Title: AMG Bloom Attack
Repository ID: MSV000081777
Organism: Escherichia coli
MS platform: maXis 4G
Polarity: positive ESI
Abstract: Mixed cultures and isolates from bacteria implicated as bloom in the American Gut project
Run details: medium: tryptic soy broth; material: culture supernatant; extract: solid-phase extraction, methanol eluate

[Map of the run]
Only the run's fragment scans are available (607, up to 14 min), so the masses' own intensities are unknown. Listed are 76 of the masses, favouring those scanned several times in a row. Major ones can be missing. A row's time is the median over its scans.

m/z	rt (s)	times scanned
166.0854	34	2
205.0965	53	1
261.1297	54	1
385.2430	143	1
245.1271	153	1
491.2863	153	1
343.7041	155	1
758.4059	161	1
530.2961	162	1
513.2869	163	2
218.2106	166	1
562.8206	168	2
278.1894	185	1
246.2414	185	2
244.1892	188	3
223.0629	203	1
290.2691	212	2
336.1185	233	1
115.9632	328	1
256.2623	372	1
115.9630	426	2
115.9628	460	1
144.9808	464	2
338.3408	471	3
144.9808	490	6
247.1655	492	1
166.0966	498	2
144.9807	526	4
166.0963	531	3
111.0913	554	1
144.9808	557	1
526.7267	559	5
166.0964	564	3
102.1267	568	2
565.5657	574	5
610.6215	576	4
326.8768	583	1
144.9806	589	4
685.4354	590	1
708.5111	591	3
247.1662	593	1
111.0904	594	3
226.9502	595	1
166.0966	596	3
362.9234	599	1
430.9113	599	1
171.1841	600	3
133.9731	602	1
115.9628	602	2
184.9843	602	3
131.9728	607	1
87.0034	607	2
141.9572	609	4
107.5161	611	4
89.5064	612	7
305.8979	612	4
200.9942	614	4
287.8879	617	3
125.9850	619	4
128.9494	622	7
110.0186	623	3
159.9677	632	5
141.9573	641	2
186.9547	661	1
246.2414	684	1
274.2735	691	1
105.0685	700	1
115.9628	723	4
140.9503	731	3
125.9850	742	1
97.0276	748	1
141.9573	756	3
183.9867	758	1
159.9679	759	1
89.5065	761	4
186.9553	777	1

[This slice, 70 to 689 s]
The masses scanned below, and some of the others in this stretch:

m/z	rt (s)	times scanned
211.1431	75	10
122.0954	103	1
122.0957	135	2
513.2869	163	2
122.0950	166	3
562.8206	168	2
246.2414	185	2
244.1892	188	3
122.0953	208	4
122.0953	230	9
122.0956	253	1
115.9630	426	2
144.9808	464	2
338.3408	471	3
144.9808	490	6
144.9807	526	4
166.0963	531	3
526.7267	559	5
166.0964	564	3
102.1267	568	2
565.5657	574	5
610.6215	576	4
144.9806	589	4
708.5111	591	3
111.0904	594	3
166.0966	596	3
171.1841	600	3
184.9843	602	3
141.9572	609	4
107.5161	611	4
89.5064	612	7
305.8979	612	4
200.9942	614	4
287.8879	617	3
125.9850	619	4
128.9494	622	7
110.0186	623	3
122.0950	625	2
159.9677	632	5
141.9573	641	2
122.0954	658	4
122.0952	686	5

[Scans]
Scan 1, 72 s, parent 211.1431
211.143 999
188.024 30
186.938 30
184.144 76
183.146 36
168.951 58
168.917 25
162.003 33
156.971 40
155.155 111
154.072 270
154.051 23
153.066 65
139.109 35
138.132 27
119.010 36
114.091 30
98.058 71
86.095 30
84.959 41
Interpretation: Cyclo(proline-leucine), CC(C)CC1NC(=O)C2CCCN2C1=O or a close isomer (C11H18N2O2, [M+H]+). Likely class: Carboxylic acids and derivatives.
Candidates for C11H18N2O2 [M+H]+, with the chance of each: Cyclo(proline-leucine), CC(C)CC1NC(=O)C2CCCN2C1=O (0.44); none of these (0.56)

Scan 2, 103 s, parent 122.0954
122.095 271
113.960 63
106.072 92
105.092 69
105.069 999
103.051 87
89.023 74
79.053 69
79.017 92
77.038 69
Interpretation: The ion is C8H12N+. Likely class: Benzene and substituted derivatives.

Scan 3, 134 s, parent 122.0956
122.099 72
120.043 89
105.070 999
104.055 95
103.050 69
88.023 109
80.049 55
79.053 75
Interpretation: The ion is C8H12N+.

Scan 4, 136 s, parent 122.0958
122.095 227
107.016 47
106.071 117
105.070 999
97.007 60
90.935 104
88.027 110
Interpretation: The ion is C8H12N+. Likely class: Benzene and substituted derivatives.

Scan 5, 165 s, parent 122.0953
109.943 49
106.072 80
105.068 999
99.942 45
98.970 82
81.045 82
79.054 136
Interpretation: The ion is C8H12N+. Likely class: Benzene and substituted derivatives.

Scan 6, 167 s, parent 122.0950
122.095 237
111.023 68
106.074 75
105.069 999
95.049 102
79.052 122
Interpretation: The ion is C8H12N+. Likely class: Benzene and substituted derivatives.

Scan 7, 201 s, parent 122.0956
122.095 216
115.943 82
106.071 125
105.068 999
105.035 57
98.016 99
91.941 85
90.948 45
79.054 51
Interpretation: The ion is C8H12N+. Likely class: Benzene and substituted derivatives.

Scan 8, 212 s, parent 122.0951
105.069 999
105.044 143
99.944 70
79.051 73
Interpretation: The ion is C8H12N+. Likely class: Benzene and substituted derivatives.

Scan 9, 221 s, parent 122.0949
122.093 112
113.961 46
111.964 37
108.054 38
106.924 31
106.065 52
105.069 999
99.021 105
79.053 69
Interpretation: The ion is C8H12N+. Likely class: Benzene and substituted derivatives.

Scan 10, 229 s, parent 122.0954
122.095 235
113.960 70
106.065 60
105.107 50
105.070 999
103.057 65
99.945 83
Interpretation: The ion is C8H12N+. Likely class: Benzene and substituted derivatives.

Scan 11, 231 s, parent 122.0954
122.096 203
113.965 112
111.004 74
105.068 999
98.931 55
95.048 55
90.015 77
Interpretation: The ion is C8H12N+.

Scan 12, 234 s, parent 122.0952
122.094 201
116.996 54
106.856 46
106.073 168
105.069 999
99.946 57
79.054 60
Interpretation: The ion is C8H12N+. Likely class: Benzene and substituted derivatives.

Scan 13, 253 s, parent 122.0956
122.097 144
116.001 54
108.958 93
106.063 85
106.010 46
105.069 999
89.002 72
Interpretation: The ion is C8H12N+.

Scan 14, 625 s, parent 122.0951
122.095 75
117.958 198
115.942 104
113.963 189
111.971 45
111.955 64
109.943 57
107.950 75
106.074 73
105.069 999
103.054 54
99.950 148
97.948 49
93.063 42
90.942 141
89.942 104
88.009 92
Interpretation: The ion is C8H12N+. Likely class: Benzene and substituted derivatives.

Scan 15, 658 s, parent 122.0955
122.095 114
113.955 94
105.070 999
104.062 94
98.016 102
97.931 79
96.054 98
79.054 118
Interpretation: The ion is C8H12N+. Likely class: Benzene and substituted derivatives.

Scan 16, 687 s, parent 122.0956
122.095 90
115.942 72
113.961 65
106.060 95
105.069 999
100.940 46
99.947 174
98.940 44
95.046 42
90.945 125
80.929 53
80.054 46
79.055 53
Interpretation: The ion is C8H12N+. Likely class: Benzene and substituted derivatives.

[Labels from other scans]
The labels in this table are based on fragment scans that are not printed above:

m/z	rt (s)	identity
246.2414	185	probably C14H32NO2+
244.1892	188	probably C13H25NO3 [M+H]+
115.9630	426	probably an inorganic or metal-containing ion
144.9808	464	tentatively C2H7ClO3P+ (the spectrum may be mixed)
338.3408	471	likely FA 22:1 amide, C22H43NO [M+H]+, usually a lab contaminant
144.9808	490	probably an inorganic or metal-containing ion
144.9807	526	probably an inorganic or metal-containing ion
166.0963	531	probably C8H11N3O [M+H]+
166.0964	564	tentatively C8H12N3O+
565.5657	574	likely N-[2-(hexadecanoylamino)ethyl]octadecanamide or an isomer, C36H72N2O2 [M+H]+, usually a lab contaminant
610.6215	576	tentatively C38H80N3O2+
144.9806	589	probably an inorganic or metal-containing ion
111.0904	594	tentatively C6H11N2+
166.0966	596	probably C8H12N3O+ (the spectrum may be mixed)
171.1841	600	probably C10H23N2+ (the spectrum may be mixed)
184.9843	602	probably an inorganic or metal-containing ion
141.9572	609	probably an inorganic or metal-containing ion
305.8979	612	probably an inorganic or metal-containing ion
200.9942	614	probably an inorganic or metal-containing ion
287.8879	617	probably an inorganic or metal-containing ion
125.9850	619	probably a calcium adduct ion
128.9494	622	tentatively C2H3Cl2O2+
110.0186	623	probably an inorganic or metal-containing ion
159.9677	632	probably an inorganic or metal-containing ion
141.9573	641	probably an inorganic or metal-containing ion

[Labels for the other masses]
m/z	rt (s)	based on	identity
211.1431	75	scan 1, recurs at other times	Cyclo(proline-leucine) or an isomer, C11H18N2O2 [M+H]+ (perhaps background, or a peak's tail)
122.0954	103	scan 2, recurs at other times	C8H12N+ (perhaps background, or a peak's tail)
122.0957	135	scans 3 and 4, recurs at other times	C8H12N+ (perhaps background, or a peak's tail)
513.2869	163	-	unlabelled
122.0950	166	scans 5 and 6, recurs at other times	C8H12N+ (perhaps background, or a peak's tail)
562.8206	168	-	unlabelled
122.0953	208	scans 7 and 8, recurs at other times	C8H12N+ (perhaps background, or a peak's tail)
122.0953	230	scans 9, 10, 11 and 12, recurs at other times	C8H12N+ (perhaps background, or a peak's tail)
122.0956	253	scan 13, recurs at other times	C8H12N+ (perhaps background, or a peak's tail)
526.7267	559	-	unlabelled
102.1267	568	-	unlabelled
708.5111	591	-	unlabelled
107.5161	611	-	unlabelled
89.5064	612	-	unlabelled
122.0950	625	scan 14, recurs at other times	C8H12N+ (perhaps background, or a peak's tail)
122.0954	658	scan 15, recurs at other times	C8H12N+ (perhaps background, or a peak's tail)
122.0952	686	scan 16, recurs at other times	C8H12N+ (perhaps background, or a peak's tail)